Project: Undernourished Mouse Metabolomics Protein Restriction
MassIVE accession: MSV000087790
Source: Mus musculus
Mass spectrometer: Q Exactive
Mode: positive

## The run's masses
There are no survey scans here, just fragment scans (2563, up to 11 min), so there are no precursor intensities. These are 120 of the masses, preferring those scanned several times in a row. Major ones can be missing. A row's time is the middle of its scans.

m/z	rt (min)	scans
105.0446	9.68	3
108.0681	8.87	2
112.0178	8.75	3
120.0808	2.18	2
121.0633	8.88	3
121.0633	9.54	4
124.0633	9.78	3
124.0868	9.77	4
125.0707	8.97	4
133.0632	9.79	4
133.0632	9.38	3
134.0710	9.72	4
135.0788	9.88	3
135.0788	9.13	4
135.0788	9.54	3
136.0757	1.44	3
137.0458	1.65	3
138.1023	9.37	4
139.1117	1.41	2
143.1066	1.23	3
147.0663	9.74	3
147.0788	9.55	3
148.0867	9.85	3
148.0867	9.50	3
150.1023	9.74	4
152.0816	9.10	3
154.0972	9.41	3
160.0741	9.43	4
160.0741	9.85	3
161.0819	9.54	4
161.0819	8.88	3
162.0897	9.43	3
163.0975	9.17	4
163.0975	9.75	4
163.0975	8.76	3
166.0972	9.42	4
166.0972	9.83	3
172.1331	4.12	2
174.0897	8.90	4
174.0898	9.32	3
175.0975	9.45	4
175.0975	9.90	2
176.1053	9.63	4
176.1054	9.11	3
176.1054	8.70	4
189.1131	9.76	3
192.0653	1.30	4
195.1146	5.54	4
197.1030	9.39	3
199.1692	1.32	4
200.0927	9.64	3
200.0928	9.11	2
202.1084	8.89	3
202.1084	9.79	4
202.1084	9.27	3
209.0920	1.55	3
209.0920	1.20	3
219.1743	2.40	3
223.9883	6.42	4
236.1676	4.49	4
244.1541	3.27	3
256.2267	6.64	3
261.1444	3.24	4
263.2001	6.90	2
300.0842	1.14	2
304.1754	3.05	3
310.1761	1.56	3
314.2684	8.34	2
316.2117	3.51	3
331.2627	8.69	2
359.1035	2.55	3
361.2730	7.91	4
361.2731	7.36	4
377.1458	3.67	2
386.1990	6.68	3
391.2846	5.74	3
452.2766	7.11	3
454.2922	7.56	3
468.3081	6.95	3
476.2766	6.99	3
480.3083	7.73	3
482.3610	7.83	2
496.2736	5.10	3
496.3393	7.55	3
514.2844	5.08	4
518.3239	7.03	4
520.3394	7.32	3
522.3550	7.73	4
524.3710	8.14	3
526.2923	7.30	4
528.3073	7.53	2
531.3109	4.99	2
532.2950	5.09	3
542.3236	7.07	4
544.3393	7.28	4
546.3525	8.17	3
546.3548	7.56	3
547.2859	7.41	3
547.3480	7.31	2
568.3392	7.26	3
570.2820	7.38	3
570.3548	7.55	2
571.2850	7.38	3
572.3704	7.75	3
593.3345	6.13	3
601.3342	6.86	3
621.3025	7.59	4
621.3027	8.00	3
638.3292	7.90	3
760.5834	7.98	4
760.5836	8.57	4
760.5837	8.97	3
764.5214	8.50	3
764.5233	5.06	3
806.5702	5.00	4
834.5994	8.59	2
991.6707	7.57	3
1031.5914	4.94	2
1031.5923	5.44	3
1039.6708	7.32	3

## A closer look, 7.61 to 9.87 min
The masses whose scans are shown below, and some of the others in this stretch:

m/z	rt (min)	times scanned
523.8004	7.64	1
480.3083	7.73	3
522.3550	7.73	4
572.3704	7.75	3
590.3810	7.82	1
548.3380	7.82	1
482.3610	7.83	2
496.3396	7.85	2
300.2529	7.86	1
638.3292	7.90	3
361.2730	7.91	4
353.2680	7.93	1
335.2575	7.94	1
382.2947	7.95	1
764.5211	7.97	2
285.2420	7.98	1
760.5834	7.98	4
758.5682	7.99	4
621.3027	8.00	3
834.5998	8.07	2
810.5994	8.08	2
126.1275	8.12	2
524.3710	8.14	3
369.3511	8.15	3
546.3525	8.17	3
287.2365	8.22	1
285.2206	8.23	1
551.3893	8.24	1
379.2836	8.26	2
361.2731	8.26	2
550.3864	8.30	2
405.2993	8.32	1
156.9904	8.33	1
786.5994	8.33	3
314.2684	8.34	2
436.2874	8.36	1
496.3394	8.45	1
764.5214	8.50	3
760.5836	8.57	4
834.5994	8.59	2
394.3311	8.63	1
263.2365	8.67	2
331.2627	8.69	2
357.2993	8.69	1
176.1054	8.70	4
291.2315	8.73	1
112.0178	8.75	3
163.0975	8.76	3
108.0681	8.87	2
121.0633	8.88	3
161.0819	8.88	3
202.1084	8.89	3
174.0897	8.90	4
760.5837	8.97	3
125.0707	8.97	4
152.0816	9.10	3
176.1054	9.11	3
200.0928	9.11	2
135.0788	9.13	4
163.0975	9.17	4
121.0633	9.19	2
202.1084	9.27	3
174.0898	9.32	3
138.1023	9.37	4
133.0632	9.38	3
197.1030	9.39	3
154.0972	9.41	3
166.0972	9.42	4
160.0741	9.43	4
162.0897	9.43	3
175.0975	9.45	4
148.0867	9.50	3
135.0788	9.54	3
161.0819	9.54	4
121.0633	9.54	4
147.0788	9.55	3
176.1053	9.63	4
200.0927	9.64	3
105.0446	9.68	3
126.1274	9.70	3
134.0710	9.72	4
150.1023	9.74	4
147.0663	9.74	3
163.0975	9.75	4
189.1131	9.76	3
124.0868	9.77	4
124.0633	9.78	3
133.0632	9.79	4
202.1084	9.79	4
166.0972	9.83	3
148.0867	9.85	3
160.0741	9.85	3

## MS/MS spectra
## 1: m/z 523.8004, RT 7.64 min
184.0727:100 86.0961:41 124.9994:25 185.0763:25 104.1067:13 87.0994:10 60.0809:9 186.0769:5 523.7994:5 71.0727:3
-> Low-mass fragments fit 104.1067 C5H14NO+, 86.0961 C5H12N+, 60.0809 C3H10N+. Formula: undetermined. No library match.

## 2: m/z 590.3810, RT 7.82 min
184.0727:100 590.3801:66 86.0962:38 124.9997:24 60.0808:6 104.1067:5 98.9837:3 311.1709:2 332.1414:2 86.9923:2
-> Lipid PC 22:2 (C30H56NO8P, [M+H]+); chains and positions are not fixed.
Peak assignments:
- m/z 60.0808 C3H10N+
- m/z 86.0962 C5H12N+
- m/z 104.1067 C5H14NO+
- m/z 124.9997 C2H6O4P+
- m/z 184.0727 C5H15NO4P+
- m/z 590.3801 precursor

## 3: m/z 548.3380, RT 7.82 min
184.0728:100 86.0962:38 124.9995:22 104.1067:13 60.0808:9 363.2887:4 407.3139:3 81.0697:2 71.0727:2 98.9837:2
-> Low-mass fragments fit 104.1067 C5H14NO+, 86.0962 C5H12N+, 60.0808 C3H10N+. Formula: undetermined. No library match.

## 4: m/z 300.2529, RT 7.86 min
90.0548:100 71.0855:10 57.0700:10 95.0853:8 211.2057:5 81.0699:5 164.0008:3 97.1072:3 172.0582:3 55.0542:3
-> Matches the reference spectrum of Ala-C14:0. Formula C17H33NO3, ion [M+H]+, structure CCCCCCCCCCCCCC(=O)NC(C)C(=O)O. Branching and double-bond position are not determined by this spectrum.
Peak assignments:
- m/z 57.0700 C4H9+
- m/z 71.0855 C5H11+
- m/z 81.0699 C6H9+
- m/z 90.0548 C3H8NO2+
- m/z 95.0853 C7H11+
- m/z 211.2057 C14H27O+ loss of C3H7NO2

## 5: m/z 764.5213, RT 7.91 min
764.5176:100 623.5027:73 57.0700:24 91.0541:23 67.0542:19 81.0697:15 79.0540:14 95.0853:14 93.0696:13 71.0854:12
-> Fragments are those of a phosphatidylethanolamine. Mass fits PE 38:6, C43H74NO8P, as [M+H]+.
Peak assignments:
- m/z 57.0700 C4H9+
- m/z 67.0542 C5H7+
- m/z 71.0854 C5H11+
- m/z 79.0540 C6H7+
- m/z 81.0697 C6H9+
- m/z 91.0541 C7H7+
- m/z 93.0696 C7H9+
- m/z 95.0853 C7H11+
- m/z 623.5027 C41H67O4+
- m/z 764.5176 precursor

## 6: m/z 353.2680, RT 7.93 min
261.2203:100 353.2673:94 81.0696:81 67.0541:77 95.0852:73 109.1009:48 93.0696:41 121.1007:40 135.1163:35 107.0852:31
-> Lipid MG 18:3 (C21H36O4, [M+H]+); chains and positions are not fixed.
Peak assignments:
- m/z 67.0541 C5H7+
- m/z 81.0696 C6H9+
- m/z 93.0696 C7H9+
- m/z 95.0852 C7H11+
- m/z 107.0852 C8H11+
- m/z 109.1009 C8H13+
- m/z 121.1007 C9H13+
- m/z 135.1163 C10H15+
- m/z 261.2203 C18H29O+ loss of C3H8O3
- m/z 353.2673 precursor

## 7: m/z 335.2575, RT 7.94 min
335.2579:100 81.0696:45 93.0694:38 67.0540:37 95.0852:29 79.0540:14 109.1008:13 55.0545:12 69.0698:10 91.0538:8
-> Appears at about the same time as scan 6, and together they fit one molecule, C21H36O4, as [M+H]+ there and [M+H-H2O]+ here. The ion is then C21H35O3+.
Peak assignments:
- m/z 55.0545 C4H7+
- m/z 67.0540 C5H7+
- m/z 69.0698 C5H9+
- m/z 79.0540 C6H7+
- m/z 81.0696 C6H9+
- m/z 91.0538 C7H7+
- m/z 93.0694 C7H9+
- m/z 95.0852 C7H11+
- m/z 109.1008 C8H13+
- m/z 335.2579 precursor

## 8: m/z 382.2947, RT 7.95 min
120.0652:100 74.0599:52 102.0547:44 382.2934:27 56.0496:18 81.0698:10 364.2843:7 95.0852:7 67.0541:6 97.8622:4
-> Ion formula C22H40NO4+; adduct and structure open.
Peak assignments:
- m/z 56.0496 C3H6N+
- m/z 67.0541 C5H7+
- m/z 74.0599 C3H8NO+
- m/z 81.0698 C6H9+
- m/z 95.0852 C7H11+
- m/z 102.0547 C4H8NO2+
- m/z 120.0652 C4H10NO3+
- m/z 364.2843 C22H38NO3+ loss of H2O
- m/z 382.2934 precursor

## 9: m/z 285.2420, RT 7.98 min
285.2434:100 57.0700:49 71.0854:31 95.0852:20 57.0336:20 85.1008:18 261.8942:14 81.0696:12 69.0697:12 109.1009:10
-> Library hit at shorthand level: MG 14:0 | C17H34O4 | [M+H-H2O]+. Belongs to monoacylglycerol.
Peak assignments:
- m/z 57.0336 C3H5O+
- m/z 57.0700 C4H9+
- m/z 69.0697 C5H9+
- m/z 71.0854 C5H11+
- m/z 81.0696 C6H9+
- m/z 85.1008 C6H13+
- m/z 95.0852 C7H11+
- m/z 109.1009 C8H13+
- m/z 285.2434 precursor

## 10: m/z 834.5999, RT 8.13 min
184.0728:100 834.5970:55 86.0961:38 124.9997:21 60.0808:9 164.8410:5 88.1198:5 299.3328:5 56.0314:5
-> phosphatidylcholine; PC 40:6; C48H84NO8P; [M+H]+.
Peak assignments:
- m/z 60.0808 C3H10N+
- m/z 86.0961 C5H12N+
- m/z 124.9997 C2H6O4P+
- m/z 184.0728 C5H15NO4P+
- m/z 834.5970 precursor

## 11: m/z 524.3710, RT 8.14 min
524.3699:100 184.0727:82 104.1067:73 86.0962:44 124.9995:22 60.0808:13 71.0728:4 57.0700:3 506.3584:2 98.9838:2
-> lysophosphatidylcholine; LPC 18:0; C26H54NO7P; [M+H]+.
Peak assignments:
- m/z 60.0808 C3H10N+
- m/z 86.0962 C5H12N+
- m/z 104.1067 C5H14NO+
- m/z 124.9995 C2H6O4P+
- m/z 184.0727 C5H15NO4P+
- m/z 524.3699 precursor

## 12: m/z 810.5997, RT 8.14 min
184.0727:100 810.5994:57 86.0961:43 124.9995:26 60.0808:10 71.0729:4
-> phosphatidylcholine; PC 38:4; C46H84NO8P; [M+H]+.
Peak assignments:
- m/z 60.0808 C3H10N+
- m/z 86.0961 C5H12N+
- m/z 124.9995 C2H6O4P+
- m/z 184.0727 C5H15NO4P+
- m/z 810.5994 precursor

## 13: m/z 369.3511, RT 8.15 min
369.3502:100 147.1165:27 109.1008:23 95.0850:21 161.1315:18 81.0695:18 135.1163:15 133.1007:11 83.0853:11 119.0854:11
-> Ion formula C27H45+; adduct and structure open.
Peak assignments:
- m/z 81.0695 C6H9+
- m/z 83.0853 C6H11+
- m/z 95.0850 C7H11+
- m/z 109.1008 C8H13+
- m/z 119.0854 C9H11+
- m/z 133.1007 C10H13+
- m/z 135.1163 C10H15+
- m/z 147.1165 C11H15+
- m/z 161.1315 C12H17+
- m/z 369.3502 precursor

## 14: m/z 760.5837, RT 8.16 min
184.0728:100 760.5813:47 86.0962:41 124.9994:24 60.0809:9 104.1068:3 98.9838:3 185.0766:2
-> Lipid: PC 34:1 (C42H82NO8P, [M+H]+). Sum composition; the individual chains are not resolved.
Peak assignments:
- m/z 60.0809 C3H10N+
- m/z 86.0962 C5H12N+
- m/z 124.9994 C2H6O4P+
- m/z 184.0728 C5H15NO4P+
- m/z 760.5813 precursor

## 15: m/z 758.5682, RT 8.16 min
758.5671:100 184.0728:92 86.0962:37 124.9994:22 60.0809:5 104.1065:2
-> Lipid: PC 34:2 (C42H80NO8P, [M+H]+).
Peak assignments:
- m/z 60.0809 C3H10N+
- m/z 86.0962 C5H12N+
- m/z 124.9994 C2H6O4P+
- m/z 184.0728 C5H15NO4P+
- m/z 758.5671 precursor

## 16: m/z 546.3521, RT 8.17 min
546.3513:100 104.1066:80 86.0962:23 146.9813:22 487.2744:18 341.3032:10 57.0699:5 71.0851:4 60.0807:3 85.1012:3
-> Appears at about the same time as scan 11, and together they fit one molecule, C26H54NO7P, as [M+H]+ there and [M+Na]+ here. LPC 18:0, C26H54NO7P, [M+Na]+ (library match). Class: lysophosphatidylcholine.
Peak assignments:
- m/z 57.0699 C4H9+
- m/z 60.0807 C3H10N+
- m/z 71.0851 C5H11+
- m/z 85.1012 C6H13+
- m/z 86.0962 C5H12N+
- m/z 104.1066 C5H14NO+
- m/z 146.9813 C2H5NaO4P+
- m/z 341.3032 C21H41O3+
- m/z 546.3513 precursor

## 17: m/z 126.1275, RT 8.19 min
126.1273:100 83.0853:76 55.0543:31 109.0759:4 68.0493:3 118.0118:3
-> Ion formula C8H16N+; adduct and structure open.
Peak assignments:
- m/z 55.0543 C4H7+ loss of C4H9N
- m/z 68.0493 C4H6N+ loss of C4H10
- m/z 83.0853 C6H11+ loss of C2H5N
- m/z 126.1273 precursor

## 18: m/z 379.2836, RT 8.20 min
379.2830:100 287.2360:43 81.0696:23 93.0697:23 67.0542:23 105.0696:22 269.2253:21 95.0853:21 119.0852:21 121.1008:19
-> Ion formula C23H39O4+; adduct and structure open. Likely class: Glycerolipids.
Peak assignments:
- m/z 67.0542 C5H7+
- m/z 81.0696 C6H9+
- m/z 93.0697 C7H9+
- m/z 95.0853 C7H11+
- m/z 105.0696 C8H9+
- m/z 119.0852 C9H11+
- m/z 121.1008 C9H13+
- m/z 269.2253 C20H29+
- m/z 287.2360 C20H31O+ loss of C3H8O3
- m/z 379.2830 precursor

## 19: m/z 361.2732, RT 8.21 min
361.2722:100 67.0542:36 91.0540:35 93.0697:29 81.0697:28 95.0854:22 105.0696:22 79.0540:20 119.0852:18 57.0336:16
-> Ion formula C23H37O3+; adduct and structure open.
Peak assignments:
- m/z 57.0336 C3H5O+
- m/z 67.0542 C5H7+
- m/z 79.0540 C6H7+
- m/z 81.0697 C6H9+
- m/z 91.0540 C7H7+
- m/z 93.0697 C7H9+
- m/z 95.0854 C7H11+
- m/z 105.0696 C8H9+
- m/z 119.0852 C9H11+
- m/z 361.2722 precursor

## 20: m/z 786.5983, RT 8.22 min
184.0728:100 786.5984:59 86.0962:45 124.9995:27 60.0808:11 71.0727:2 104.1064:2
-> [M+H]+ of PC 36:2, C44H84NO8P (rule-based lipid annotation).
Peak assignments:
- m/z 60.0808 C3H10N+
- m/z 86.0962 C5H12N+
- m/z 124.9995 C2H6O4P+
- m/z 184.0728 C5H15NO4P+
- m/z 786.5984 precursor

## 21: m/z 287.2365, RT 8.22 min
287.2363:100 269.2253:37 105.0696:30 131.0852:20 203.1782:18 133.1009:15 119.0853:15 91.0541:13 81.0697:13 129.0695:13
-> Ion formula C20H31O+; adduct and structure open.
Peak assignments:
- m/z 81.0697 C6H9+
- m/z 91.0541 C7H7+
- m/z 105.0696 C8H9+
- m/z 119.0853 C9H11+
- m/z 129.0695 C10H9+
- m/z 131.0852 C10H11+
- m/z 133.1009 C10H13+
- m/z 203.1782 C15H23+ loss of C5H8O
- m/z 269.2253 C20H29+ loss of H2O
- m/z 287.2363 precursor

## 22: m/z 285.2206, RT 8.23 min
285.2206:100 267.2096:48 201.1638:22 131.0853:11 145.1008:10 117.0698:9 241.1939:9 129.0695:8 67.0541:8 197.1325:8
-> Ion formula C20H29O+; adduct and structure open.
Peak assignments:
- m/z 67.0541 C5H7+
- m/z 117.0698 C9H9+
- m/z 129.0695 C10H9+
- m/z 131.0853 C10H11+
- m/z 145.1008 C11H13+
- m/z 197.1325 C15H17+ loss of C5H12O
- m/z 201.1638 C15H21+ loss of C5H8O
- m/z 241.1939 C18H25+ loss of C2H4O
- m/z 267.2096 C20H27+ loss of H2O
- m/z 285.2206 precursor

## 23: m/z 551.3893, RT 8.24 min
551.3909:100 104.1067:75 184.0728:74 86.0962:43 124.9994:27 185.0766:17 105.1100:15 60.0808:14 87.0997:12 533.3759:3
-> Lipid LPC 20:1 (C28H56NO7P, [M+H]+); chains and positions are not fixed. The selected precursor is its M+1 isotope peak.

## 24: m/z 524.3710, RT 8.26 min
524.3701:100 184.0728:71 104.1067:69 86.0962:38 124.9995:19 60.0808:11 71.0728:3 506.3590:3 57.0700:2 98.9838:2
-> Lipid: LPC 18:0 (C26H54NO7P, [M+H]+). Branching and the place of the chain on the backbone are not determined.
Peak assignments:
- m/z 60.0808 C3H10N+
- m/z 86.0962 C5H12N+
- m/z 104.1067 C5H14NO+
- m/z 124.9995 C2H6O4P+
- m/z 184.0728 C5H15NO4P+
- m/z 524.3701 precursor

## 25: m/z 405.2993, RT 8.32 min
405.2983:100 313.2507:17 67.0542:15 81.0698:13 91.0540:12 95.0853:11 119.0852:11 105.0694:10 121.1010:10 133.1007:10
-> Ion formula C25H41O4+; adduct and structure open. Likely class: Glycerolipids.
Peak assignments:
- m/z 67.0542 C5H7+
- m/z 81.0698 C6H9+
- m/z 91.0540 C7H7+
- m/z 95.0853 C7H11+
- m/z 105.0694 C8H9+
- m/z 119.0852 C9H11+
- m/z 121.1010 C9H13+
- m/z 133.1007 C10H13+
- m/z 313.2507 C22H33O+ loss of C3H8O3
- m/z 405.2983 precursor

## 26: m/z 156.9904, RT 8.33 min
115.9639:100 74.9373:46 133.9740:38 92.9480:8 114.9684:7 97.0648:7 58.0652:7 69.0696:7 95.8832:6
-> Likely inorganic or metal-containing ion.

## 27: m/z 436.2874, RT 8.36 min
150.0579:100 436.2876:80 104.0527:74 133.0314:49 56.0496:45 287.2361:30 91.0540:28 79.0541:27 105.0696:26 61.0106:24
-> Likely formula C25H41NO3S ([M+H]+, ion C25H42NO3S+).
Peak assignments:
- m/z 56.0496 C3H6N+
- m/z 61.0106 C2H5S+
- m/z 79.0541 C6H7+
- m/z 91.0540 C7H7+
- m/z 104.0527 C4H10NS+
- m/z 105.0696 C8H9+
- m/z 133.0314 C5H9O2S+
- m/z 150.0579 C5H12NO2S+
- m/z 287.2361 C20H31O+
- m/z 436.2876 precursor

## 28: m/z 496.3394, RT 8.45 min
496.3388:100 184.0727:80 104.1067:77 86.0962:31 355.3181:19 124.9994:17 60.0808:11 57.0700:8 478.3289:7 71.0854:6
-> Ion formula C24H51NO7P+; adduct and structure open. Likely class: Glycerophospholipids.
Peak assignments:
- m/z 57.0700 C4H9+
- m/z 60.0808 C3H10N+
- m/z 71.0854 C5H11+
- m/z 86.0962 C5H12N+
- m/z 104.1067 C5H14NO+
- m/z 124.9994 C2H6O4P+
- m/z 184.0727 C5H15NO4P+
- m/z 478.3289 C24H49NO6P+ loss of H2O
- m/z 496.3388 precursor

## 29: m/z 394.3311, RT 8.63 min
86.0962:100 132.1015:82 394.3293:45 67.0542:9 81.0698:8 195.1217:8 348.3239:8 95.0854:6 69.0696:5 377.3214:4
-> [M+H]+ of FA 18:2 amide of leucine, C24H43NO3; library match, given at the level the spectrum supports. Class: N-acyl amide.
Peak assignments:
- m/z 67.0542 C5H7+
- m/z 69.0696 C5H9+
- m/z 81.0698 C6H9+
- m/z 86.0962 C5H12N+
- m/z 95.0854 C7H11+
- m/z 132.1015 C6H14NO2+
- m/z 348.3239 C23H42NO+ loss of CH2O2
- m/z 394.3293 precursor

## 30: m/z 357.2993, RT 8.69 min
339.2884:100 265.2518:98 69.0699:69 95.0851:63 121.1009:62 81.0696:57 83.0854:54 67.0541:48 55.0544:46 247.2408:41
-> Lipid MG 18:1 (C21H40O4, [M+H]+); chains and positions are not fixed.
Peak assignments:
- m/z 55.0544 C4H7+
- m/z 67.0541 C5H7+
- m/z 69.0699 C5H9+
- m/z 81.0696 C6H9+
- m/z 83.0854 C6H11+
- m/z 95.0851 C7H11+
- m/z 121.1009 C9H13+
- m/z 247.2408 C18H31+
- m/z 265.2518 C18H33O+ loss of C3H8O3
- m/z 339.2884 C21H39O3+ loss of H2O

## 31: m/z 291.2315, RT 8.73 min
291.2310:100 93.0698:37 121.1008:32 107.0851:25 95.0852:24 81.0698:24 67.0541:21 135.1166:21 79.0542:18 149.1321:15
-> Ion formula C19H31O2+; adduct and structure open. Likely class: Fatty Acyls.
Peak assignments:
- m/z 67.0541 C5H7+
- m/z 79.0542 C6H7+
- m/z 81.0698 C6H9+
- m/z 93.0698 C7H9+
- m/z 95.0852 C7H11+
- m/z 107.0851 C8H11+
- m/z 121.1008 C9H13+
- m/z 135.1166 C10H15+
- m/z 149.1321 C11H17+
- m/z 291.2310 precursor

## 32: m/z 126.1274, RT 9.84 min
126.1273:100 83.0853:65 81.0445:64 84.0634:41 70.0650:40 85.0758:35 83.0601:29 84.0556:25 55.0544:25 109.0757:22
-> Likely formula C8H15N ([M+H]+, ion C8H16N+).

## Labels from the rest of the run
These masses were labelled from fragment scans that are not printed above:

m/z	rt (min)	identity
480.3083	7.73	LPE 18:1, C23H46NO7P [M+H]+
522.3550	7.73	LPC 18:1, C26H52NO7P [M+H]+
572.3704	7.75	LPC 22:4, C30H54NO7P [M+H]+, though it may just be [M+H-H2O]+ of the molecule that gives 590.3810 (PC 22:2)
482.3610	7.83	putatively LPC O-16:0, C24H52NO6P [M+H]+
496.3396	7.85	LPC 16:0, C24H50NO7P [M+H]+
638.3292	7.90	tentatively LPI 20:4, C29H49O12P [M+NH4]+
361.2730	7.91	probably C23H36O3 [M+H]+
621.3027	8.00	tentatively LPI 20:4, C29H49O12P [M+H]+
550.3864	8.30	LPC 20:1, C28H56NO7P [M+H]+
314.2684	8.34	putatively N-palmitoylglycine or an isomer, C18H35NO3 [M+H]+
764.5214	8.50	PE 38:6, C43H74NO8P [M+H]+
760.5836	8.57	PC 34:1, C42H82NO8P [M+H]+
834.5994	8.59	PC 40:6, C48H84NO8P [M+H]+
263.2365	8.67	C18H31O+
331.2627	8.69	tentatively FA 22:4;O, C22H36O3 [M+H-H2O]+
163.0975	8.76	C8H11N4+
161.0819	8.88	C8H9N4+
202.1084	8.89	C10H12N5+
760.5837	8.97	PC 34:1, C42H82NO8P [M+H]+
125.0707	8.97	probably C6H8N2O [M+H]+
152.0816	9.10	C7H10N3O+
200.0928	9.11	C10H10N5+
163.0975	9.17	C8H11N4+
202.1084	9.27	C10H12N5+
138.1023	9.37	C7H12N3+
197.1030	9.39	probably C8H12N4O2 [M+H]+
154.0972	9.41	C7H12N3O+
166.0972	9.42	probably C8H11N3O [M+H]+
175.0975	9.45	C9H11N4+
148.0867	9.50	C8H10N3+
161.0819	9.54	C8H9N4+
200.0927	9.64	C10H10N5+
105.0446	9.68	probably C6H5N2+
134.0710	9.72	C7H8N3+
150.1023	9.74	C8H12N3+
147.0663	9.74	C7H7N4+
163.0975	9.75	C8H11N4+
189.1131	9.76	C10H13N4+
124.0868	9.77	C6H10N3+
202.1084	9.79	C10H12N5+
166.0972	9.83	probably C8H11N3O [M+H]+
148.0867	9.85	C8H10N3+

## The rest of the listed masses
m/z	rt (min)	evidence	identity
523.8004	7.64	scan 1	unknown
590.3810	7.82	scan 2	PC 22:2, C30H56NO8P [M+H]+
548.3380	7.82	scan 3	unknown
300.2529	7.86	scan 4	putatively Ala-C14:0 or an isomer, C17H33NO3 [M+H]+
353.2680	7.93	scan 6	MG 18:3, C21H36O4 [M+H]+
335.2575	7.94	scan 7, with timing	probably [M+H-H2O]+ of the molecule that gives 353.2680 (MG 18:3)
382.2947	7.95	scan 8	C22H40NO4+
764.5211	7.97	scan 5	PE 38:6, C43H74NO8P [M+H]+
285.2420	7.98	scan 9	putatively MG 14:0, C17H34O4 [M+H-H2O]+
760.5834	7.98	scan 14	PC 34:1, C42H82NO8P [M+H]+
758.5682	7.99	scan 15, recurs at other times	PC 34:2, C42H80NO8P [M+H]+ (perhaps background, or a peak's tail)
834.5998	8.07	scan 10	PC 40:6, C48H84NO8P [M+H]+
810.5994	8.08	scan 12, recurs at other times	PC 38:4, C46H84NO8P [M+H]+ (perhaps background, or a peak's tail)
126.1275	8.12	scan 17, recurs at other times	C8H16N+ (perhaps background, or a peak's tail)
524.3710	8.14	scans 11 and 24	LPC 18:0, C26H54NO7P [M+H]+
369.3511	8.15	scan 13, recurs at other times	C27H45+ (perhaps background, or a peak's tail)
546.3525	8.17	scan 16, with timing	probably [M+Na]+ of the molecule that gives 524.3710 (LPC 18:0)
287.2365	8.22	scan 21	C20H31O+
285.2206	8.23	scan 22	C20H29O+
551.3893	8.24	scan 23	perhaps an isotope peak of C28H57NO7P+
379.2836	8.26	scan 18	C23H39O4+
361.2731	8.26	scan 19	C23H37O3+
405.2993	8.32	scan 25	C25H41O4+
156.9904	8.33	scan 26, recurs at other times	probably an inorganic or metal-containing ion (perhaps background, or a peak's tail)
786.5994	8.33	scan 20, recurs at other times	PC 36:2, C44H84NO8P [M+H]+ (perhaps background, or a peak's tail)
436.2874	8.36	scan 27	probably C25H41NO3S [M+H]+
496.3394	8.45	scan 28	C24H51NO7P+
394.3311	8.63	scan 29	putatively FA 18:2 amide of leucine, C24H43NO3 [M+H]+
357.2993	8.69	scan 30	MG 18:1, C21H40O4 [M+H]+
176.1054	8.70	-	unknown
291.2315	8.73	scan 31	C19H31O2+
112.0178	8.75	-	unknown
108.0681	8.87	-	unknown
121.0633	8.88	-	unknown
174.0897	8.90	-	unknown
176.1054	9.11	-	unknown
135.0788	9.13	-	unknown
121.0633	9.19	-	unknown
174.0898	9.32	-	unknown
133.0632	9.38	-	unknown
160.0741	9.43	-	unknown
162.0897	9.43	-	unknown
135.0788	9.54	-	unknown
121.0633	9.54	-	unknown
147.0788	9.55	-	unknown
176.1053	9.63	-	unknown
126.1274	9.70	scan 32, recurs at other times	probably C8H15N [M+H]+ (perhaps background, or a peak's tail)
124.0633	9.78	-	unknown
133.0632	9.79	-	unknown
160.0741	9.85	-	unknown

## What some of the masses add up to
- At 7.93 min, 2 masses probably come from one molecule, MG 18:3 (C21H36O4): 353.2680 [M+H]+ and 335.2575 [M+H-H2O]+.
- At 8.14 min, 2 masses probably come from one molecule, LPC 18:0 (C26H54NO7P): 524.3710 [M+H]+ and 546.3525 [M+Na]+.